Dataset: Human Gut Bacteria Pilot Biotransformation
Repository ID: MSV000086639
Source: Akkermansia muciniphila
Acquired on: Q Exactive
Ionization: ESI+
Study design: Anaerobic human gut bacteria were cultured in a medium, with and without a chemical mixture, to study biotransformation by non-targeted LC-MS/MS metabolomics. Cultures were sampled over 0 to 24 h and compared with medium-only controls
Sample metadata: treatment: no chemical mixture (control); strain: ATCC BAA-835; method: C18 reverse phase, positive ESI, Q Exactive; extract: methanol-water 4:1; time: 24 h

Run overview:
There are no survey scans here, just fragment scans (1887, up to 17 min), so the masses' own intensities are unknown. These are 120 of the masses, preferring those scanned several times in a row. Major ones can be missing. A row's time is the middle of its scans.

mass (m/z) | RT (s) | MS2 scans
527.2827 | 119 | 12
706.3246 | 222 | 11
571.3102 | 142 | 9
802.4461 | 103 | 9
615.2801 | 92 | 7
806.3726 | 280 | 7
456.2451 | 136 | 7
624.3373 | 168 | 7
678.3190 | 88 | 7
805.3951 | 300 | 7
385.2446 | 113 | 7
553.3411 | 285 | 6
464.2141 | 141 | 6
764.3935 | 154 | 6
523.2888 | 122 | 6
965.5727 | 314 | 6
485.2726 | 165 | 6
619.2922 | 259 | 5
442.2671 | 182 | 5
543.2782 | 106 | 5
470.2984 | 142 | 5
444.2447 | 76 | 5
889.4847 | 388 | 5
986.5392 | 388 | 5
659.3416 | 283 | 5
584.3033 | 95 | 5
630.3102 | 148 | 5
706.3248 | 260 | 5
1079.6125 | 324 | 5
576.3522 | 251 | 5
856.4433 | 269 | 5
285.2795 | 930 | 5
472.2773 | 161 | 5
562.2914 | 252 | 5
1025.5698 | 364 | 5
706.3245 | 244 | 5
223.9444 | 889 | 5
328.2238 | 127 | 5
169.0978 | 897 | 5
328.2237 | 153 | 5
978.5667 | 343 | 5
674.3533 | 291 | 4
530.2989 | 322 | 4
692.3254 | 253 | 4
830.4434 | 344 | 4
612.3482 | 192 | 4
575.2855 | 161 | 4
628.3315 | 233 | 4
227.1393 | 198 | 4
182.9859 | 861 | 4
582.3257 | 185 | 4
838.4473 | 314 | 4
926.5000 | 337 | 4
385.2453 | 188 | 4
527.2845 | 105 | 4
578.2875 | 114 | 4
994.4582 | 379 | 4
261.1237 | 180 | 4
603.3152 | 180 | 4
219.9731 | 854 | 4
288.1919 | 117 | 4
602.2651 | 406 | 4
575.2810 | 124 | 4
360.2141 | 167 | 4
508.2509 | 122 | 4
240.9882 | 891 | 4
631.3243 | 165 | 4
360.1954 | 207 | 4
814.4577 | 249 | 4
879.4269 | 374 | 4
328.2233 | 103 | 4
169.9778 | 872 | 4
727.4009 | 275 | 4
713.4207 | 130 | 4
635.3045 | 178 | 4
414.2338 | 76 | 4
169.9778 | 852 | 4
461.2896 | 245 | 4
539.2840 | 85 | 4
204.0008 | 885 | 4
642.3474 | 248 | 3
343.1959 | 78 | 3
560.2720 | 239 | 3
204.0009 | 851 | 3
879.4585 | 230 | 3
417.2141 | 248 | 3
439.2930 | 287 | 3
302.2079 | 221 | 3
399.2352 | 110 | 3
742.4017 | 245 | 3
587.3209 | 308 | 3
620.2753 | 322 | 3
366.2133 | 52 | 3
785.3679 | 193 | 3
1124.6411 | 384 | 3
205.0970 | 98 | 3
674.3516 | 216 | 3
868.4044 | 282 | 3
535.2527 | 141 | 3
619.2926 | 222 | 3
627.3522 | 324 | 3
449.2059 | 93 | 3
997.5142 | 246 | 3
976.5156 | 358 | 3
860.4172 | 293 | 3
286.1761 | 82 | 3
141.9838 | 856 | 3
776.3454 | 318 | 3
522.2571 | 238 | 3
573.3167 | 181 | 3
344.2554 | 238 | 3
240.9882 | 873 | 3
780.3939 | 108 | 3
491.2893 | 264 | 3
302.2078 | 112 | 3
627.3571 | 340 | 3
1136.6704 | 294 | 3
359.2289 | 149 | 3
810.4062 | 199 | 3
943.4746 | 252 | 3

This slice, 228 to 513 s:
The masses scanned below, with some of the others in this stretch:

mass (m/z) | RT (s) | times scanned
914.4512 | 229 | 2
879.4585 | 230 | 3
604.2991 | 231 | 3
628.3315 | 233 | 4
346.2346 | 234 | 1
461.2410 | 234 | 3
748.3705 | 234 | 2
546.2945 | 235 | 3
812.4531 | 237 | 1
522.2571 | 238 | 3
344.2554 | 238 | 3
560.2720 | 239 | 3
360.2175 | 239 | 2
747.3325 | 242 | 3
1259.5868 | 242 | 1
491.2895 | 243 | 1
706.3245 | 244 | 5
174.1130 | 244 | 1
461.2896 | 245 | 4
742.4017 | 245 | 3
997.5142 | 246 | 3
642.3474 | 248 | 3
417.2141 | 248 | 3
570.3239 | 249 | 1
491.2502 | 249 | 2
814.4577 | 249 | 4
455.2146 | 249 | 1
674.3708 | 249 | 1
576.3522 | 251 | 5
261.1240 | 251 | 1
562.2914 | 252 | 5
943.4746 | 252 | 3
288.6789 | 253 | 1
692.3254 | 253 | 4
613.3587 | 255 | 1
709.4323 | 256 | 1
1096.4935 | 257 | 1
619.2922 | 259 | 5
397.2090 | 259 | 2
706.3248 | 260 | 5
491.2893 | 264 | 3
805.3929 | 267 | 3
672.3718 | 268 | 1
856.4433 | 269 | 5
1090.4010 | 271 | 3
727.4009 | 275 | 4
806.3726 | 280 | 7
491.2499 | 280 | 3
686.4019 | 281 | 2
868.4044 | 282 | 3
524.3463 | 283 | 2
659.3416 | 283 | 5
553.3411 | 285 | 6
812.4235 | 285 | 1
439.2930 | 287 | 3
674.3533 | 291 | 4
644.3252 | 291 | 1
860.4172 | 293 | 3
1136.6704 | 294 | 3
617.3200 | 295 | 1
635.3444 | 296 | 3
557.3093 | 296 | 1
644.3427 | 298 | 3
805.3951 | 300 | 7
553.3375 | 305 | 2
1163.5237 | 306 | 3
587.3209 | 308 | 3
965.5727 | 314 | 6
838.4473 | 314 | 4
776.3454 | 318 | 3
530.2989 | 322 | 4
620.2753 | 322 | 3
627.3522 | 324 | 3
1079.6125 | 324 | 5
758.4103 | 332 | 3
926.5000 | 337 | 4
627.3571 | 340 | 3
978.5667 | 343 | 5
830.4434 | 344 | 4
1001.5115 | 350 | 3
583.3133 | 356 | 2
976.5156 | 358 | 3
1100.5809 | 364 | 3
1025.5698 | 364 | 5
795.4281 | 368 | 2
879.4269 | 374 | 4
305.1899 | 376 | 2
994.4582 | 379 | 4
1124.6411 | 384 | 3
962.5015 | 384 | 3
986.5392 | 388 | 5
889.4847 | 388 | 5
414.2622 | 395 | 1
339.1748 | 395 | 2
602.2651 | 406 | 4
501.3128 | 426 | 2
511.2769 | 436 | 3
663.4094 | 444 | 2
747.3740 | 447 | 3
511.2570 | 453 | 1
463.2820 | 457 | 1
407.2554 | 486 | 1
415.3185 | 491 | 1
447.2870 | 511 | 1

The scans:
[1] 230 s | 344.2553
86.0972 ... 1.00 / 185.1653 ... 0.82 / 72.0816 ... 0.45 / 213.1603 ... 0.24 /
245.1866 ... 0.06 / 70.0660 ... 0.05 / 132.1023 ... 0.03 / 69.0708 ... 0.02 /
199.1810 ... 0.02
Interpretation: Ion C17H34N3O4+, likely [M+H]+ of C17H33N3O4; structure open. Class: Polypeptides.
Annotated peaks: m/z 70.0660 C4H8N+; m/z 72.0816 C4H10N+; m/z 86.0972 C5H12N+; m/z 185.1653 C10H21N2O+; m/z 213.1603 C11H21N2O2+; m/z 245.1866 C12H25N2O3+ loss of C5H9NO
Ranked candidates for C17H33N3O4 [M+H]+: Val-Ile-Ile, CCC(C)C(NC(=O)C(NC(=O)C(N)C(C)C)C(C)CC)C(=O)O: 6%; Val-Ile-Leu, CCC(C)C(NC(=O)C(N)C(C)C)C(=O)NC(CC(C)C)C(=O)O: 4%; Val-Leu-Ile, CCC(C)C(NC(=O)C(CC(C)C)NC(=O)C(N)C(C)C)C(=O)O: 3%; other: 87%

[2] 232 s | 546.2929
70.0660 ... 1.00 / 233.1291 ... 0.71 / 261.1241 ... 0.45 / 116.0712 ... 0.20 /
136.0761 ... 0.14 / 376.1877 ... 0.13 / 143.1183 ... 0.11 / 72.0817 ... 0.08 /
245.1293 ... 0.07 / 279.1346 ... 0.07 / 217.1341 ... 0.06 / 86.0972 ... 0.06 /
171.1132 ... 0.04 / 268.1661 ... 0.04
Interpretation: [M+H]+ of C27H39N5O7; a weak lead is CC(N)C(=O)NC(C(=O)N1CCCC1C(=O)NC(Cc1ccc(O)cc1)C(=O)N1CCCC1C(=O)O)C(C)C or something close to it. Class: Polypeptides.
Annotated peaks: m/z 70.0660 C4H8N+; m/z 72.0817 C4H10N+; m/z 86.0972 C5H12N+; m/z 116.0712 C5H10NO2+; m/z 136.0761 C8H10NO+; m/z 143.1183 C7H15N2O+; m/z 171.1132 C8H15N2O2+; m/z 217.1341 C13H17N2O+; m/z 233.1291 C13H17N2O2+; m/z 245.1293 C14H17N2O2+; m/z 261.1241 C14H17N2O3+; m/z 279.1346 C14H19N2O4+; m/z 376.1877 C19H26N3O5+

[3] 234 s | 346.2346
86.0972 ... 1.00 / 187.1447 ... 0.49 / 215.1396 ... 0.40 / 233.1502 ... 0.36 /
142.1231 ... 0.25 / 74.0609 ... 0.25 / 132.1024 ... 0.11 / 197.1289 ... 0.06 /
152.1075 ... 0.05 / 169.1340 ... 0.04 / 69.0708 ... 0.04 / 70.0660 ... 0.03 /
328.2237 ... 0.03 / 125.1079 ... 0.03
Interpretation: Ion C16H32N3O5+, likely [M+H]+ of C16H31N3O5; structure open. Class: Polypeptides.
Annotated peaks: m/z 74.0609 C3H8NO+; m/z 86.0972 C5H12N+; m/z 132.1024 C6H14NO2+; m/z 142.1231 C8H16NO+; m/z 152.1075 C9H14NO+; m/z 169.1340 C9H17N2O+; m/z 187.1447 C9H19N2O2+; m/z 197.1289 C10H17N2O2+; m/z 215.1396 C10H19N2O3+; m/z 233.1502 C10H21N2O4+
Ranked candidates for C16H31N3O5 [M+H]+: Thr-Ile-Ile, CCC(C)C(NC(=O)C(NC(=O)C(N)C(C)O)C(C)CC)C(=O)O: 13%; Thr-Ile-Leu, CCC(C)C(NC(=O)C(N)C(C)O)C(=O)NC(CC(C)C)C(=O)O: 7%; Thr-Leu-Ile, CCC(C)C(NC(=O)C(CC(C)C)NC(=O)C(N)C(C)O)C(=O)O: 5%; other: 75%

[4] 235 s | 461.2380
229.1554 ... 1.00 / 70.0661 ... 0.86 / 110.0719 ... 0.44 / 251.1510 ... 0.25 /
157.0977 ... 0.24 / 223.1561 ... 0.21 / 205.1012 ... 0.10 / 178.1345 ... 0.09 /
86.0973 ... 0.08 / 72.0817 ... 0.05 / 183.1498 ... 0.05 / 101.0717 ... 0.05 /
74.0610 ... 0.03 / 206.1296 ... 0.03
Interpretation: Tentative composition C21H34N4NaO6+. Another ion of the same compound would help confirm this.
Annotated peaks: m/z 70.0661 C4H8N+; m/z 72.0817 C4H10N+; m/z 86.0973 C5H12N+; m/z 101.0717 C4H9N2O+; m/z 110.0719 C5H8N3+; m/z 157.0977 C7H13N2O2+; m/z 178.1345 C10H16N3+; m/z 183.1498 C10H19N2O+; m/z 205.1012 C16H13+; m/z 229.1554 C11H21N2O3+

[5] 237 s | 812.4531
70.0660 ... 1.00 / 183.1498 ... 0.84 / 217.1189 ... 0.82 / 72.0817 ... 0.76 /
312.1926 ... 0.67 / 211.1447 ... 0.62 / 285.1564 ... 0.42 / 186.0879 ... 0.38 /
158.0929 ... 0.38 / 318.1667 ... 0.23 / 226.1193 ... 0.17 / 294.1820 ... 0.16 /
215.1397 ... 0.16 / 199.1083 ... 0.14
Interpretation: Tentative composition C36H62N9O12+.
Annotated peaks: m/z 70.0660 C4H8N+; m/z 72.0817 C4H10N+; m/z 158.0929 C6H12N3O2+; m/z 183.1498 C10H19N2O+; m/z 186.0879 C7H12N3O3+; m/z 199.1083 C9H15N2O3+; m/z 211.1447 C11H19N2O2+; m/z 215.1397 C10H19N2O3+; m/z 217.1189 C9H17N2O4+; m/z 226.1193 C10H16N3O3+; m/z 294.1820 C15H24N3O3+

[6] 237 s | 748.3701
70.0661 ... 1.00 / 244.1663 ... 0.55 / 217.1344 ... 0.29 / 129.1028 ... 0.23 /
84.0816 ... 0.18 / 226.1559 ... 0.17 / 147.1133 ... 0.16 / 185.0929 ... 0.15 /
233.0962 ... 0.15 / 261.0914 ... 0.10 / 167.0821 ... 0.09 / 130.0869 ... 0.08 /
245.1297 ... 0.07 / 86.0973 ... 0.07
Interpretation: [M+H]+ of C35H53N7O9S; probably CSCCC(NC(=O)C(N)CCC(=O)O)C(=O)N1CCCC1C(=O)NC(Cc1ccccc1)C(=O)N1CCCC1C(=O)NC(CCCCN)C(=O)O or a near isomer. Class: Polypeptides.
Annotated peaks: m/z 70.0661 C4H8N+; m/z 84.0816 C5H10N+; m/z 86.0973 C5H12N+; m/z 129.1028 C6H13N2O+; m/z 130.0869 C6H12NO2+; m/z 147.1133 C6H15N2O2+; m/z 167.0821 C8H11N2O2+; m/z 185.0929 C8H13N2O3+; m/z 217.1344 C13H17N2O+; m/z 226.1559 C11H20N3O2+; m/z 244.1663 C11H22N3O3+; m/z 245.1297 C14H17N2O2+

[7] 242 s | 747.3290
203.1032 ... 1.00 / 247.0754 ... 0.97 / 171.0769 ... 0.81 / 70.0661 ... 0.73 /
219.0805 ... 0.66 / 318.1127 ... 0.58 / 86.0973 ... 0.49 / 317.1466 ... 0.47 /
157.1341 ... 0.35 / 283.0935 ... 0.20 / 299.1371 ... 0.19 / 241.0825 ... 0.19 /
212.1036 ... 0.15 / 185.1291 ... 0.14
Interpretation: Small ions: 171.0769 C7H11N2O3+, 86.0973 C5H12N+, 70.0661 C4H8N+. Commonly read as 86.0973 (leucine or isoleucine immonium), 70.0661 (proline immonium), though other structures fit. Tentative formulas, best first: C40H51N4O6S2+ 0.11. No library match.

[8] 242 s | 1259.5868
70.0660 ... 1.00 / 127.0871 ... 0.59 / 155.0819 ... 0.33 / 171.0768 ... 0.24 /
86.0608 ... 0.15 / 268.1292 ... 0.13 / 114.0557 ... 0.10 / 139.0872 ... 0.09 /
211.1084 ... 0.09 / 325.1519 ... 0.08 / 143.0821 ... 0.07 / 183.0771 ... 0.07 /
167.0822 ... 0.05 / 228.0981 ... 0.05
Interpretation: Small ions: 171.0768 C7H11N2O3+, 114.0557 C5H8NO2+, 86.0608 C4H8NO+, 70.0660 C4H8N+. Commonly read as 70.0660 (proline immonium), though other structures fit. No confident formula. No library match.

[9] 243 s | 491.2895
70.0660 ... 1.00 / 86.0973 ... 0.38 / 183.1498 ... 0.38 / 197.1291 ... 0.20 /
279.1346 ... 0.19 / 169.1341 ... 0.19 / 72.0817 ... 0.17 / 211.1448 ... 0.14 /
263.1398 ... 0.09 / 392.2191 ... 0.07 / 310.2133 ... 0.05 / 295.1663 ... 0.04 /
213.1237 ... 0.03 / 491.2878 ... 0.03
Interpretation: Ion C25H39N4O6+, likely [M+H]+ of C25H38N4O6; structure open. This scan alone may not settle the call.
Annotated peaks: m/z 70.0660 C4H8N+; m/z 72.0817 C4H10N+; m/z 86.0973 C5H12N+; m/z 169.1341 C9H17N2O+; m/z 183.1498 C10H19N2O+; m/z 197.1291 C10H17N2O2+; m/z 211.1448 C11H19N2O2+; m/z 263.1398 C14H19N2O3+; m/z 279.1346 C14H19N2O4+; m/z 295.1663 C15H23N2O4+; m/z 310.2133 C16H28N3O3+; m/z 392.2191 C20H30N3O5+ loss of C5H9NO; m/z 491.2878 C25H39N4O6+ precursor

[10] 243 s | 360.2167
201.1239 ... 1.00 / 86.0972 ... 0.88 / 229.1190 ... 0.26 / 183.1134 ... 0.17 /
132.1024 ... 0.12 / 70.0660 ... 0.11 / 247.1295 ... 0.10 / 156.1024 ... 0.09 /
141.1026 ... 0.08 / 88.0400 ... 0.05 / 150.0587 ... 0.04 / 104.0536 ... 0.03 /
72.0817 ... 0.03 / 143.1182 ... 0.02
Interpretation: Ion C16H30N3O6+, likely [M+H]+ of C16H29N3O6; structure open.
Annotated peaks: m/z 70.0660 C4H8N+; m/z 86.0972 C5H12N+; m/z 88.0400 C3H6NO2+; m/z 132.1024 C6H14NO2+; m/z 141.1026 C7H13N2O+; m/z 156.1024 C8H14NO2+; m/z 183.1134 C9H15N2O2+; m/z 201.1239 C9H17N2O3+; m/z 229.1190 C10H17N2O4+; m/z 247.1295 C10H19N2O5+
Ranked candidates for C16H29N3O6 [M+H]+: Ile-Asp-Ile, CCC(C)C(N)C(=O)NC(CC(=O)O)C(=O)NC(C(=O)O)C(C)CC: 13%; Leu-Asp-Ile, CCC(C)C(NC(=O)C(CC(=O)O)NC(=O)C(N)CC(C)C)C(=O)O: 8%; Ile-Asp-Leu, CCC(C)C(N)C(=O)NC(CC(=O)O)C(=O)NC(CC(C)C)C(=O)O: 6%; Leu-Asp-Leu, CC(C)CC(N)C(=O)NC(CC(=O)O)C(=O)NC(CC(C)C)C(=O)O: 6%; other: 67%

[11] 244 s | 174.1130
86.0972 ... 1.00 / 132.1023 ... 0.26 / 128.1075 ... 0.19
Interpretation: [M+H]+ of C8H15NO3; a weak lead is N-acetyl-l-leucine, CC(=O)NC(CC(C)C)C(=O)O or something close to it. Class: Carboxylic acids and derivatives.
Annotated peaks: m/z 86.0972 C5H12N+ loss of C3H4O3; m/z 128.1075 C7H14NO+ loss of CH2O2; m/z 132.1023 C6H14NO2+ loss of C2H2O

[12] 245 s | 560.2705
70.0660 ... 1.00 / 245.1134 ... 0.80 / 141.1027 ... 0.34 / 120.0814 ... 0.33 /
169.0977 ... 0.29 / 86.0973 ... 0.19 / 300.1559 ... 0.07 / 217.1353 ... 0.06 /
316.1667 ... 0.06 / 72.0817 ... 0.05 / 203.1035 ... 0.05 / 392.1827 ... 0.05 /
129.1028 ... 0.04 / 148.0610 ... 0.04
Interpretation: [M+H]+ of C27H37N5O8; probably CC(N)C(=O)N1CCCC1C(=O)NC(Cc1ccccc1)C(=O)N1CCCC1C(=O)NC(CCC(=O)O)C(=O)O or a near isomer. Class: Polypeptides.
Annotated peaks: m/z 70.0660 C4H8N+; m/z 72.0817 C4H10N+; m/z 86.0973 C5H12N+; m/z 120.0814 C8H10N+; m/z 129.1028 C6H13N2O+; m/z 141.1027 C7H13N2O+; m/z 169.0977 C8H13N2O2+; m/z 203.1035 C8H15N2O4+; m/z 217.1353 C13H17N2O+; m/z 245.1134 C10H17N2O5+; m/z 300.1559 C13H22N3O5+; m/z 316.1667 C17H22N3O3+; m/z 392.1827 C19H26N3O6+

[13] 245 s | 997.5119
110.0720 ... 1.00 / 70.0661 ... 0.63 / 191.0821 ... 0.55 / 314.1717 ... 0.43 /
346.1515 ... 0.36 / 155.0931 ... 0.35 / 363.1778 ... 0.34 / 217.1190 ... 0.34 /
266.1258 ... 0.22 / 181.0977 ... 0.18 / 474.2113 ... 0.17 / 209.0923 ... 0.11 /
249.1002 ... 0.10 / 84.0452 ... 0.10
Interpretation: Tentative composition C46H69N12O13+.
Annotated peaks: m/z 70.0661 C4H8N+; m/z 84.0452 C4H6NO+; m/z 110.0720 C5H8N3+; m/z 155.0931 C6H11N4O+; m/z 181.0977 C9H13N2O2+; m/z 191.0821 C10H11N2O2+; m/z 209.0923 C10H13N2O3+; m/z 249.1002 C11H13N4O3+

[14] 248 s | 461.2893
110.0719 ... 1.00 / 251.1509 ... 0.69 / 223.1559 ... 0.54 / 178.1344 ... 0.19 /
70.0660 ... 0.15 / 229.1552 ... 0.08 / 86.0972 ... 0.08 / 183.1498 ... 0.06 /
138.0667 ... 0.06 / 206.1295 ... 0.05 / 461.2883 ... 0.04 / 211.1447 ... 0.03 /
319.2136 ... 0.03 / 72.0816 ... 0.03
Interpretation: Small ions: 86.0972 C5H12N+, 70.0660 C4H8N+. No confident formula. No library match.

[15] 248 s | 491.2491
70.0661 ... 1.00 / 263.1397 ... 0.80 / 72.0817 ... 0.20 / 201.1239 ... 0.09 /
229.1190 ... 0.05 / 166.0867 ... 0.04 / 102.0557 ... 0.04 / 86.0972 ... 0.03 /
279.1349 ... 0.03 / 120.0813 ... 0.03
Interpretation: Composition C24H35N4O7+; not identified further. This scan alone may not settle the call.
Annotated peaks: m/z 70.0661 C4H8N+; m/z 72.0817 C4H10N+; m/z 201.1239 C9H17N2O3+; m/z 229.1190 C10H17N2O4+; m/z 263.1397 C14H19N2O3+

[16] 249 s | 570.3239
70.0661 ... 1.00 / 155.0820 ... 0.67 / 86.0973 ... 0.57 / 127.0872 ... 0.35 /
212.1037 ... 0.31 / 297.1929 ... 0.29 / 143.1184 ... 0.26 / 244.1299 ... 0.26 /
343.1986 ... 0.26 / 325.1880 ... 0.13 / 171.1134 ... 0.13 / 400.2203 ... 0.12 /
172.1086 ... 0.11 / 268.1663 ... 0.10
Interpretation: Tentative composition C25H44N7O8+.
Annotated peaks: m/z 70.0661 C4H8N+; m/z 86.0973 C5H12N+; m/z 127.0872 C6H11N2O+; m/z 143.1184 C7H15N2O+; m/z 155.0820 C7H11N2O2+; m/z 171.1134 C8H15N2O2+; m/z 172.1086 C7H14N3O2+; m/z 212.1037 C9H14N3O3+; m/z 268.1663 C13H22N3O3+; m/z 343.1986 C15H27N4O5+; m/z 400.2203 C17H30N5O6+

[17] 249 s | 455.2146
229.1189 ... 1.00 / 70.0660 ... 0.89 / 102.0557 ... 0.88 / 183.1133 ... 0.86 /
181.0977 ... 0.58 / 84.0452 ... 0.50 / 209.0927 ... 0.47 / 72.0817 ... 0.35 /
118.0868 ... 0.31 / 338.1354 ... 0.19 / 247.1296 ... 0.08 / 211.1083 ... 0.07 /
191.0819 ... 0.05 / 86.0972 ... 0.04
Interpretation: Ion C20H31N4O8+, likely [M+H]+ of C20H30N4O8; structure open. Class: Polypeptides.
Annotated peaks: m/z 70.0660 C4H8N+; m/z 72.0817 C4H10N+; m/z 84.0452 C4H6NO+; m/z 86.0972 C5H12N+; m/z 102.0557 C4H8NO2+; m/z 118.0868 C5H12NO2+; m/z 181.0977 C9H13N2O2+; m/z 183.1133 C9H15N2O2+; m/z 191.0819 C10H11N2O2+; m/z 209.0927 C10H13N2O3+; m/z 211.1083 C10H15N2O3+; m/z 229.1189 C10H17N2O4+; m/z 247.1296 C10H19N2O5+; m/z 338.1354 C15H20N3O6+
Ranked candidates for C20H32N4O9 [M+H-H2O]+: CC(C)C(NC(=O)C(CCC(=O)O)NC(=O)C1CCCN1C(=O)C(N)CCC(=O)O)C(=O)O (in silico): 10%; other: 90%

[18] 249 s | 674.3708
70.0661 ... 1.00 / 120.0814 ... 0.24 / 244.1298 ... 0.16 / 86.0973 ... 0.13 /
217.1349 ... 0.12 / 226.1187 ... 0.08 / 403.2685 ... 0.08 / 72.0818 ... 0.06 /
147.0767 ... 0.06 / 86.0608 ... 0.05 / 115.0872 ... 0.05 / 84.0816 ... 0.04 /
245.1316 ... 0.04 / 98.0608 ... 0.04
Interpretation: Small ions: 147.0767 C5H11N2O3+, 120.0814 C8H10N+, 86.0973 C5H12N+, 72.0818 C4H10N+, 70.0661 C4H8N+. Commonly read as 120.0814 (phenylalanine immonium), 70.0661 (proline immonium), though other structures fit. No confident formula. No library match.

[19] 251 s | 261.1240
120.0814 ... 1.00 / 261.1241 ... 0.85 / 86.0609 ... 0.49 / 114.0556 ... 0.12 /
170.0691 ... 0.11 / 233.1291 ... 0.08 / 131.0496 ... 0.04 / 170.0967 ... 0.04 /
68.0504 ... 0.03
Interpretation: Likely cyclo(Phe-4-Hyp), O=C1C(Cc2ccccc2)N=C(O)C2CC(O)CN12 (C14H16N2O3, [M+H]+). Class: Carboxylic acids and derivatives.
Annotated peaks: m/z 86.0609 C4H8NO+; m/z 114.0556 C5H8NO2+; m/z 120.0814 C8H10N+ phenylalanine immonium; m/z 170.0691 C7H10N2O3+•; m/z 233.1291 C13H17N2O2+ loss of CO; m/z 261.1241 C14H17N2O3+ precursor
Ranked candidates for C14H16N2O3 [M+H]+: cyclo(Phe-4-Hyp), O=C1C(Cc2ccccc2)N=C(O)C2CC(O)CN12: 73%; cyclo(-L-Phe-D-6-Hyp), O=C1C(Cc2ccccc2)N=C(O)C2(O)CCCN12: 10%; other: 17%

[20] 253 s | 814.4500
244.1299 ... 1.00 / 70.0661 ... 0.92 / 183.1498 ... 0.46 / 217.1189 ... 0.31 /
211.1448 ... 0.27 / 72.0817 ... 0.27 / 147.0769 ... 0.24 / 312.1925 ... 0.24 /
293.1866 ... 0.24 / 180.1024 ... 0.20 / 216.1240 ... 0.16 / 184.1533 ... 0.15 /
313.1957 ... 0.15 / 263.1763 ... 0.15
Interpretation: Small ions: 147.0769 C5H11N2O3+, 72.0817 C4H10N+, 70.0661 C4H8N+. Commonly read as 70.0661 (proline immonium), though other structures fit. No confident formula. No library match.

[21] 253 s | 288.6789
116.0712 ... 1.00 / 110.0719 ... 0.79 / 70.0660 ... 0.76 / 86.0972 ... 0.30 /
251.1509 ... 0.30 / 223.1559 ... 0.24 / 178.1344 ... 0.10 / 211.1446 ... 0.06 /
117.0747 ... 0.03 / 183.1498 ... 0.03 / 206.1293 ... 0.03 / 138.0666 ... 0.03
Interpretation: Small ions: 86.0972 C5H12N+, 70.0660 C4H8N+. Commonly read as 86.0972 (leucine or isoleucine immonium), 70.0660 (proline immonium), though other structures fit. No confident formula. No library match.

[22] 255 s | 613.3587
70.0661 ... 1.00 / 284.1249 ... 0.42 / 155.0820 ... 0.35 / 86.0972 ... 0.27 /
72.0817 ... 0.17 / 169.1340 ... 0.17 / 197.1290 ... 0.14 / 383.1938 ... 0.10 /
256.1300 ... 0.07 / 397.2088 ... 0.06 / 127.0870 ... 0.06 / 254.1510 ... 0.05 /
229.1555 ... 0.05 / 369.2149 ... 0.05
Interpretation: Ion C28H49N6O9+, likely [M+H]+ of C28H48N6O9; structure open. This scan alone may not settle the call.
Annotated peaks: m/z 70.0661 C4H8N+; m/z 72.0817 C4H10N+; m/z 86.0972 C5H12N+; m/z 127.0870 C6H11N2O+; m/z 155.0820 C7H11N2O2+; m/z 169.1340 C9H17N2O+; m/z 197.1290 C10H17N2O2+; m/z 229.1555 C11H21N2O3+; m/z 254.1510 C12H20N3O3+; m/z 256.1300 C11H18N3O4+; m/z 284.1249 C12H18N3O5+; m/z 383.1938 C17H27N4O6+; m/z 397.2088 C18H29N4O6+

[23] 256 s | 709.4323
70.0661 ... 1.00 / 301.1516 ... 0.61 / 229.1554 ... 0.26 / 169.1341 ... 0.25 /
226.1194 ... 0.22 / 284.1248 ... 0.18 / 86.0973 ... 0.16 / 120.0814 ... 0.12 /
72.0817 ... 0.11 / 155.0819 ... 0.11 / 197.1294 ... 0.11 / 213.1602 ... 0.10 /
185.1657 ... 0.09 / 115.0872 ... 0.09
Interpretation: Small ions: 120.0814 C8H10N+, 115.0872 C5H11N2O+, 86.0973 C5H12N+, 72.0817 C4H10N+, 70.0661 C4H8N+. Commonly read as 86.0973 (leucine or isoleucine immonium), 70.0661 (proline immonium), though other structures fit. No confident formula. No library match.

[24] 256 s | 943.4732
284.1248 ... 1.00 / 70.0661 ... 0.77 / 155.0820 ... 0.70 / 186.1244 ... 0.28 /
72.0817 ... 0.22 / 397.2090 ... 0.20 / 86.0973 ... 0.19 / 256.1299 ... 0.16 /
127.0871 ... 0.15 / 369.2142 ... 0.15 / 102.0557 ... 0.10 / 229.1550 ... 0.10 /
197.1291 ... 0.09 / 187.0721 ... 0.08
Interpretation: Tentative composition C40H67N10O16+.
Annotated peaks: m/z 70.0661 C4H8N+; m/z 72.0817 C4H10N+; m/z 86.0973 C5H12N+; m/z 102.0557 C4H8NO2+; m/z 127.0871 C6H11N2O+; m/z 155.0820 C7H11N2O2+; m/z 186.1244 C8H16N3O2+; m/z 197.1291 C10H17N2O2+; m/z 229.1550 C11H21N2O3+

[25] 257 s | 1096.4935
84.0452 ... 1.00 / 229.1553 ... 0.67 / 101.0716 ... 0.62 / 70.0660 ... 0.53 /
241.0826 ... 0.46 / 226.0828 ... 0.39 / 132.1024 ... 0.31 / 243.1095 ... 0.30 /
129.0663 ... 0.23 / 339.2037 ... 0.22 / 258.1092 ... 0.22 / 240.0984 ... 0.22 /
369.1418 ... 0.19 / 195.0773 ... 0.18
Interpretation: Small ions: 101.0716 C4H9N2O+, 84.0452 C4H6NO+, 70.0660 C4H8N+. Commonly read as 84.0452 (glutamate or glutamine fragment), 70.0660 (proline immonium), though other structures fit. No confident formula. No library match.

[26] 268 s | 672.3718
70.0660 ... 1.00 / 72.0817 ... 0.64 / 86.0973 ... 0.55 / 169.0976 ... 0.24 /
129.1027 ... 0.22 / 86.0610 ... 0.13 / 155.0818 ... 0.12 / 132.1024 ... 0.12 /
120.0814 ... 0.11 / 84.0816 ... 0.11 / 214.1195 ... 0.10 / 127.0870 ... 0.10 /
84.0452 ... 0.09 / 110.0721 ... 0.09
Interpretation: Small ions: 120.0814 C8H10N+, 86.0973 C5H12N+, 86.0610 C4H8NO+, 84.0816 C5H10N+, 84.0452 C4H6NO+, 72.0817 C4H10N+, 70.0660 C4H8N+. Commonly read as 86.0973 (leucine or isoleucine immonium), 70.0660 (proline immonium), though other structures fit. No confident formula. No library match.

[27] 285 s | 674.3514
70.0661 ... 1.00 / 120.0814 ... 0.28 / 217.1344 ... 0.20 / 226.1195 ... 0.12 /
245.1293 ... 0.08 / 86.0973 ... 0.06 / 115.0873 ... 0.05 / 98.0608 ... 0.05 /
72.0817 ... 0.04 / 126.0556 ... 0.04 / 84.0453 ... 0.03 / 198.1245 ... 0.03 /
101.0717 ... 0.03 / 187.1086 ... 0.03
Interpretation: [M+H]+ of C32H47N7O9; a weak lead is CC(C)C(NC(=O)C(CO)NC(=O)C(CCC(N)=O)NC(=O)C1CCCN1C(=O)C1CCCN1C(=O)C(N)Cc1ccccc1)C(=O)O or something close to it. Class: Polypeptides.
Annotated peaks: m/z 70.0661 C4H8N+; m/z 72.0817 C4H10N+; m/z 86.0973 C5H12N+; m/z 98.0608 C5H8NO+; m/z 115.0873 C5H11N2O+; m/z 120.0814 C8H10N+; m/z 217.1344 C13H17N2O+; m/z 226.1195 C10H16N3O3+; m/z 245.1293 C14H17N2O2+

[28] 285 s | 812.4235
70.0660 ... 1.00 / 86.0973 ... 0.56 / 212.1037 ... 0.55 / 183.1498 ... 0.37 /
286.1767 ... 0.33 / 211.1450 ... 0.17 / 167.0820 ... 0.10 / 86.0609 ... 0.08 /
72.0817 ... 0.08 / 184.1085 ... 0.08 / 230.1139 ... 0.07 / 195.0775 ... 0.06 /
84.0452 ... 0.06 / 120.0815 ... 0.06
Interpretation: Tentative composition C35H58N9O13+. This scan alone may not settle the call.
Annotated peaks: m/z 70.0660 C4H8N+; m/z 72.0817 C4H10N+; m/z 84.0452 C4H6NO+; m/z 86.0609 C4H8NO+; m/z 86.0973 C5H12N+; m/z 120.0815 C8H10N+; m/z 167.0820 C8H11N2O2+; m/z 183.1498 C10H19N2O+; m/z 184.1085 C8H14N3O2+; m/z 195.0775 C9H11N2O3+; m/z 211.1450 C11H19N2O2+; m/z 212.1037 C9H14N3O3+; m/z 230.1139 C9H16N3O4+

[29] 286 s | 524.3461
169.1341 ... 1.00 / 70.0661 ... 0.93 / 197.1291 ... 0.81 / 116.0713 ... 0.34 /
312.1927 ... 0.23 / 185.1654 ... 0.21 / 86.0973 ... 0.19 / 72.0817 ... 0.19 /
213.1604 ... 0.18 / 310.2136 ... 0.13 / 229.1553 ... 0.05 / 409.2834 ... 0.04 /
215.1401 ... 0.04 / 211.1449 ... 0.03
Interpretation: [M+H]+ of C26H45N5O6; a weak lead is CC(C)CC(NC(=O)C(N)C(C)C)C(=O)N1CCCC1C(=O)NC(C(=O)N1CCCC1C(=O)O)C(C)C or something close to it. Class: Polypeptides.
Annotated peaks: m/z 70.0661 C4H8N+; m/z 72.0817 C4H10N+; m/z 86.0973 C5H12N+; m/z 116.0713 C5H10NO2+; m/z 169.1341 C9H17N2O+; m/z 185.1654 C10H21N2O+; m/z 197.1291 C10H17N2O2+; m/z 213.1604 C11H21N2O2+; m/z 229.1553 C11H21N2O3+; m/z 310.2136 C16H28N3O3+; m/z 312.1927 C15H26N3O4+; m/z 409.2834 C21H37N4O4+

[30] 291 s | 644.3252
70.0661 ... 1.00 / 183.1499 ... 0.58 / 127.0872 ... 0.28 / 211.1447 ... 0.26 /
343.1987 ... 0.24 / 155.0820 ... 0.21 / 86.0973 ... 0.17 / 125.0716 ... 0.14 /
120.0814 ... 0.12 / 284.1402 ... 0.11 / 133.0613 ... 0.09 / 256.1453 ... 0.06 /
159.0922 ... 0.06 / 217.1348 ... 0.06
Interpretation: Small ions: 159.0922 C10H11N2+, 120.0814 C8H10N+, 86.0973 C5H12N+, 70.0661 C4H8N+. Commonly read as 86.0973 (leucine or isoleucine immonium), 70.0661 (proline immonium), though other structures fit. No confident formula. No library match.

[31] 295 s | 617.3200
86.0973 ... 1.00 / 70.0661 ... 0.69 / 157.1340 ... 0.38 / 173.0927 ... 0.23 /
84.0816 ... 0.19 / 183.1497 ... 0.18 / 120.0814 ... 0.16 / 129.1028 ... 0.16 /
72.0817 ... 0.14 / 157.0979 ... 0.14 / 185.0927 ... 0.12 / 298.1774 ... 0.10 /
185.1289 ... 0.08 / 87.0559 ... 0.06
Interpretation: Tentative composition C26H45N6O11+. This spectrum alone may not be enough to confirm it.
Annotated peaks: m/z 70.0661 C4H8N+; m/z 72.0817 C4H10N+; m/z 84.0816 C5H10N+; m/z 86.0973 C5H12N+; m/z 87.0559 C3H7N2O+; m/z 120.0814 C8H10N+; m/z 129.1028 C6H13N2O+; m/z 157.0979 C7H13N2O2+; m/z 157.1340 C8H17N2O+; m/z 173.0927 C7H13N2O3+; m/z 183.1497 C10H19N2O+; m/z 185.0927 C8H13N2O3+; m/z 185.1289 C9H17N2O2+; m/z 298.1774 C14H24N3O4+

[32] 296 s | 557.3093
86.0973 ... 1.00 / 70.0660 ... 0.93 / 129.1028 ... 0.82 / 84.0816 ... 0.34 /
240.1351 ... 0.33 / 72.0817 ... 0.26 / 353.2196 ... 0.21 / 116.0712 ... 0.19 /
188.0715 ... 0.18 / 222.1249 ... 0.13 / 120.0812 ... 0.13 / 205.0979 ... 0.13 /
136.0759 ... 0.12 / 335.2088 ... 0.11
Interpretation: Ion C28H41N6O6+, likely [M+H]+ of C28H40N6O6; structure open.
Annotated peaks: m/z 70.0660 C4H8N+; m/z 72.0817 C4H10N+; m/z 84.0816 C5H10N+; m/z 86.0973 C5H12N+; m/z 116.0712 C5H10NO2+; m/z 120.0812 C8H10N+; m/z 129.1028 C6H13N2O+; m/z 136.0759 C8H10NO+; m/z 188.0715 C11H10NO2+; m/z 205.0979 C11H13N2O2+; m/z 222.1249 C11H16N3O2+; m/z 240.1351 C11H18N3O3+; m/z 335.2088 C17H27N4O3+; m/z 353.2196 C17H29N4O4+
Ranked candidates for C28H40N6O6 [M+H]+: CCC(C)C(NC(=O)C(CCCCN)NC(=O)C1CCC(=O)N1)C(=O)NC(Cc1c[nH]c2ccccc12)C(=O)O (in silico): 14%; other: 86%

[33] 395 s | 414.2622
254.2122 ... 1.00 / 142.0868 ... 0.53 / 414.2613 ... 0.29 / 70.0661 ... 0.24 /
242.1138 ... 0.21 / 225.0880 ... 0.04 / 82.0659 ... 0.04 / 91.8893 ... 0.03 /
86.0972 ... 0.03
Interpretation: Small ions: 70.0661 C4H8N+. Commonly read as 70.0661 (proline immonium), though other structures fit. Tentative formulas, best first: C20H36N3O6+ 0.11. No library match.

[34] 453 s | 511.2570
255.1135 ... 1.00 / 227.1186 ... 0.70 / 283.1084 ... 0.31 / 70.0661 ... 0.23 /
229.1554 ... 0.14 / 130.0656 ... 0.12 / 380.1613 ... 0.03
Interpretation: Ion C27H35N4O6+, likely [M+H]+ of C27H34N4O6; structure open. This scan alone may not settle the call.
Annotated peaks: m/z 70.0661 C4H8N+; m/z 130.0656 C9H8N+; m/z 227.1186 C14H15N2O+; m/z 229.1554 C11H21N2O3+; m/z 255.1135 C15H15N2O2+; m/z 283.1084 C16H15N2O3+

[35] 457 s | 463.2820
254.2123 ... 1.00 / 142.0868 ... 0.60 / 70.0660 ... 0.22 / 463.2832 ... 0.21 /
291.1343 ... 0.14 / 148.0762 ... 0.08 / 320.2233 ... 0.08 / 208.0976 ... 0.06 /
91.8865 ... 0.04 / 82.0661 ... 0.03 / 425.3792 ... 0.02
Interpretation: Small ions: 70.0660 C4H8N+. Commonly read as 70.0660 (proline immonium), though other structures fit. Tentative formulas, best first: C25H39N2O6+ 0.26. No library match.

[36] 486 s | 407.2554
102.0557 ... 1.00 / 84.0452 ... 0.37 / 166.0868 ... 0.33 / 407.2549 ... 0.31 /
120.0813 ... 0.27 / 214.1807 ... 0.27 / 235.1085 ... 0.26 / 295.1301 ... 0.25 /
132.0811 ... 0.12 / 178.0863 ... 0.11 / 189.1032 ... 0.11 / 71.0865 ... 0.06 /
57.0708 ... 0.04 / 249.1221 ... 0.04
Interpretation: Ion C22H35N2O5+, likely [M+H]+ of C22H34N2O5; structure open. Class: Carboxylic acids and derivatives.
Annotated peaks: m/z 57.0708 C4H9+; m/z 71.0865 C5H11+; m/z 84.0452 C4H6NO+; m/z 102.0557 C4H8NO2+; m/z 120.0813 C8H10N+; m/z 132.0811 C9H10N+; m/z 166.0868 C9H12NO2+; m/z 178.0863 C10H12NO2+; m/z 189.1032 C11H13N2O+; m/z 214.1807 C12H24NO2+; m/z 235.1085 C12H15N2O3+; m/z 295.1301 C14H19N2O5+; m/z 407.2549 C22H35N2O5+ precursor

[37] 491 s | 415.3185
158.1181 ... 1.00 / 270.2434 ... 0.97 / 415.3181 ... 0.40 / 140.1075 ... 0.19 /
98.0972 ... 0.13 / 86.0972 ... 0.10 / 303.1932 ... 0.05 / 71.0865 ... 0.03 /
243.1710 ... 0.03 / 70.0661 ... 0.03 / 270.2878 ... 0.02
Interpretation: Ion C22H43N2O5+, likely [M+H]+ of C22H42N2O5; structure open. Class: Carboxylic acids and derivatives.
Annotated peaks: m/z 86.0972 C5H12N+; m/z 98.0972 C6H12N+; m/z 140.1075 C8H14NO+; m/z 158.1181 C8H16NO2+; m/z 270.2434 C16H32NO2+; m/z 303.1932 C14H27N2O5+; m/z 415.3181 C22H43N2O5+ precursor

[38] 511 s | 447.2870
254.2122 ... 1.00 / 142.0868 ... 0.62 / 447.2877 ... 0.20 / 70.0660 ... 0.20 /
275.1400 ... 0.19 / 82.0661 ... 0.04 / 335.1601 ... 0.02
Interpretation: Ion C25H39N2O5+, likely [M+H]+ of C25H38N2O5; structure open. Class: Carboxylic acids and derivatives.
Annotated peaks: m/z 70.0660 C4H8N+; m/z 142.0868 C7H12NO2+; m/z 254.2122 C15H28NO2+; m/z 275.1400 C15H19N2O3+; m/z 447.2877 C25H39N2O5+ precursor

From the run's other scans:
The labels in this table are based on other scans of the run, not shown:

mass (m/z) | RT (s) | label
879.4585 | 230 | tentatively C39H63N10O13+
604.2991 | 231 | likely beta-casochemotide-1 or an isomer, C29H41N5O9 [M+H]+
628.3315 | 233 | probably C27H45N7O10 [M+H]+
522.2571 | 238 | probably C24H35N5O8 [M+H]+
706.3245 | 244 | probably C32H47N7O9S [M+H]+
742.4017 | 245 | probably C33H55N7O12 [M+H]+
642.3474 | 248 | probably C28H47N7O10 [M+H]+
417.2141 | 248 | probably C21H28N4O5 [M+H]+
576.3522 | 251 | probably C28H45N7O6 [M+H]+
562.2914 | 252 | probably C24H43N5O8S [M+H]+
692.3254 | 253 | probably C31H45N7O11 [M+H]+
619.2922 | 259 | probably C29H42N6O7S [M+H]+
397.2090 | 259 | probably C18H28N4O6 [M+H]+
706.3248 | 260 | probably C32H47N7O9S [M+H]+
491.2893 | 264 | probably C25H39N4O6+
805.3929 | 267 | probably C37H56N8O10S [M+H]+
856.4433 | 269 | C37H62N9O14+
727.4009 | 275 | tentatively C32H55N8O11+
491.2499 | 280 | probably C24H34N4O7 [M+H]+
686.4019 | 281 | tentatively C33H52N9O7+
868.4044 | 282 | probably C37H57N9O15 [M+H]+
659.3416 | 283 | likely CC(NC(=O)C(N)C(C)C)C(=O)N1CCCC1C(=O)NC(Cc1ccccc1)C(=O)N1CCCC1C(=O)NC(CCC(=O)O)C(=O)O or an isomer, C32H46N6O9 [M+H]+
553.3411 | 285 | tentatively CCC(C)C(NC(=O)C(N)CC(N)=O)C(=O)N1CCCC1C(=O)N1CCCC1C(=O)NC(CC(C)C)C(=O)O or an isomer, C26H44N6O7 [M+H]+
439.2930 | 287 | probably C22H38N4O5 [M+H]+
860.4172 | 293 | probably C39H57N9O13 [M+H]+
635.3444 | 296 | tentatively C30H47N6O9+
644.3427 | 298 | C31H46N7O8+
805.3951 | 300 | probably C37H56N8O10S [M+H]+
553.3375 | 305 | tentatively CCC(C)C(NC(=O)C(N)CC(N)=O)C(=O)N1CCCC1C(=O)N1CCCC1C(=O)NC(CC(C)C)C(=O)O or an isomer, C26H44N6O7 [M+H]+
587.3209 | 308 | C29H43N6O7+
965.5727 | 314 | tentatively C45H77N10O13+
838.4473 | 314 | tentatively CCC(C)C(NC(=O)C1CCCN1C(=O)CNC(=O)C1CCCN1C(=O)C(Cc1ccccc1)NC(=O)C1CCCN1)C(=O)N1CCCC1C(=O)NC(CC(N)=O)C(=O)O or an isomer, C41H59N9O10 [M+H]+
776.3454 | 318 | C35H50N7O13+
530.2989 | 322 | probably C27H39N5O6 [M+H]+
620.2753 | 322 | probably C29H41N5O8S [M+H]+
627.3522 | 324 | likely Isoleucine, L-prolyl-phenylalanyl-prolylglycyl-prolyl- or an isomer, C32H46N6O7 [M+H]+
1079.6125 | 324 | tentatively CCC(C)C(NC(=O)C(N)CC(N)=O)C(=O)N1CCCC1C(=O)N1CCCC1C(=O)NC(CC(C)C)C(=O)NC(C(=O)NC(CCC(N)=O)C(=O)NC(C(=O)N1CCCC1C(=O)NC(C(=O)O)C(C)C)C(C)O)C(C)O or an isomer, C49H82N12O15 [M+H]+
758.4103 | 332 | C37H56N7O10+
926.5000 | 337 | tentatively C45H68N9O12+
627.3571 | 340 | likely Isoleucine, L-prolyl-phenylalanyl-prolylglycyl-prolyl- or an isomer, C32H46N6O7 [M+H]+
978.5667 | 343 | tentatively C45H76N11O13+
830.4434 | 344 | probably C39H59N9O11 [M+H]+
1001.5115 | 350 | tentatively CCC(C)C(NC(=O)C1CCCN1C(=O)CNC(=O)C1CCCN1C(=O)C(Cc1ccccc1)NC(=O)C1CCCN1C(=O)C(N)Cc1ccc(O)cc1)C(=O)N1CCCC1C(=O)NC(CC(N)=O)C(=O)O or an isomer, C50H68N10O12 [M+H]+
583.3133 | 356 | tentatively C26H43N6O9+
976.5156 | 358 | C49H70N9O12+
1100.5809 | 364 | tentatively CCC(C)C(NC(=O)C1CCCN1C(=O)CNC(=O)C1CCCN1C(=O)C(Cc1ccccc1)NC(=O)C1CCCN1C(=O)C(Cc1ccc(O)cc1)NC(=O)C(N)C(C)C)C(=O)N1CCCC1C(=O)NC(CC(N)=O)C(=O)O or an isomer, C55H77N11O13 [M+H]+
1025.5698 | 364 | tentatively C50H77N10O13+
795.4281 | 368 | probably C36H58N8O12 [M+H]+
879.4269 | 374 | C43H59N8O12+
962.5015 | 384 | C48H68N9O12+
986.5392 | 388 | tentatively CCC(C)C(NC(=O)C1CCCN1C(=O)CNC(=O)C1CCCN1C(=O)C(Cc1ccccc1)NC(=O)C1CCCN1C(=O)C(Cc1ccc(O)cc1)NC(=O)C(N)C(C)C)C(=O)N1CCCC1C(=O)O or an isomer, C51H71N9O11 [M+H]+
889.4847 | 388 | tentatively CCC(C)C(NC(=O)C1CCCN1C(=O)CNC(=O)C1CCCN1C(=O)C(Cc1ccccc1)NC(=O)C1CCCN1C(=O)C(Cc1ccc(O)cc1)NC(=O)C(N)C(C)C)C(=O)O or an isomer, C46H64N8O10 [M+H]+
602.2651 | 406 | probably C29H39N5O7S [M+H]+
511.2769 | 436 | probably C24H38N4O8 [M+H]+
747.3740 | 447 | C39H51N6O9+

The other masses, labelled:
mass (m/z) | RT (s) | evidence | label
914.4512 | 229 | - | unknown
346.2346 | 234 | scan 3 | probably C16H31N3O5 [M+H]+
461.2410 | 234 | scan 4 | tentatively C21H34N4NaO6+
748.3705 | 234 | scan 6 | likely CSCCC(NC(=O)C(N)CCC(=O)O)C(=O)N1CCCC1C(=O)NC(Cc1ccccc1)C(=O)N1CCCC1C(=O)NC(CCCCN)C(=O)O or an isomer, C35H53N7O9S [M+H]+
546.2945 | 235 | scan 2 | tentatively CC(N)C(=O)NC(C(=O)N1CCCC1C(=O)NC(Cc1ccc(O)cc1)C(=O)N1CCCC1C(=O)O)C(C)C or an isomer, C27H39N5O7 [M+H]+
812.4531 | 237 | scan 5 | tentatively C36H62N9O12+
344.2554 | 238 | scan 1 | probably C17H33N3O4 [M+H]+
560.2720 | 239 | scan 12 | likely CC(N)C(=O)N1CCCC1C(=O)NC(Cc1ccccc1)C(=O)N1CCCC1C(=O)NC(CCC(=O)O)C(=O)O or an isomer, C27H37N5O8 [M+H]+
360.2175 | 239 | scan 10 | probably C16H29N3O6 [M+H]+
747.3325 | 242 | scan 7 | unknown
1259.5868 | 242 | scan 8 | unknown
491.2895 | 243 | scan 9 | probably C25H38N4O6 [M+H]+
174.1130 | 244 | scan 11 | tentatively N-acetyl-l-leucine or an isomer, C8H15NO3 [M+H]+
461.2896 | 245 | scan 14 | unknown
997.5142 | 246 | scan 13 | tentatively C46H69N12O13+
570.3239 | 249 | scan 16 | tentatively C25H44N7O8+
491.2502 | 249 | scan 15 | probably C24H35N4O7+
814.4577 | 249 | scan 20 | unknown
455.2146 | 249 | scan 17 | probably C20H30N4O8 [M+H]+
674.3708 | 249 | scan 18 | unknown
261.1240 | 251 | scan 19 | likely cyclo(Phe-4-Hyp), C14H16N2O3 [M+H]+
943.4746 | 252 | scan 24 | tentatively C40H67N10O16+
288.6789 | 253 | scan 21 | unknown
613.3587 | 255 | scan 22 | probably C28H48N6O9 [M+H]+
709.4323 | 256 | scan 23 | unknown
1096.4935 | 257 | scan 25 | unknown
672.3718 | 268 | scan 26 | unknown
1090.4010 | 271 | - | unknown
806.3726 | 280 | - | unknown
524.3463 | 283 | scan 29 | tentatively CC(C)CC(NC(=O)C(N)C(C)C)C(=O)N1CCCC1C(=O)NC(C(=O)N1CCCC1C(=O)O)C(C)C or an isomer, C26H45N5O6 [M+H]+
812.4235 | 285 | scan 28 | tentatively C35H58N9O13+
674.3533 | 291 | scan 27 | tentatively CC(C)C(NC(=O)C(CO)NC(=O)C(CCC(N)=O)NC(=O)C1CCCN1C(=O)C1CCCN1C(=O)C(N)Cc1ccccc1)C(=O)O or an isomer, C32H47N7O9 [M+H]+
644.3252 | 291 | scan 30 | unknown
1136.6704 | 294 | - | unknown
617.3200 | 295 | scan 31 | tentatively C26H45N6O11+
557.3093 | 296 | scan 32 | probably C28H40N6O6 [M+H]+
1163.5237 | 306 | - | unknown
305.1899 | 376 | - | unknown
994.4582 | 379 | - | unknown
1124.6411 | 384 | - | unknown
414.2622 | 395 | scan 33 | unknown
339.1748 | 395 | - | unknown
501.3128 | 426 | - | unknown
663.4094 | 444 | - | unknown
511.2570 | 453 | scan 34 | probably C27H34N4O6 [M+H]+
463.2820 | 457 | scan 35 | unknown
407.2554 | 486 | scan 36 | probably C22H34N2O5 [M+H]+
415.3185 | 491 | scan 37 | probably C22H42N2O5 [M+H]+
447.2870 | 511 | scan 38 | probably C25H38N2O5 [M+H]+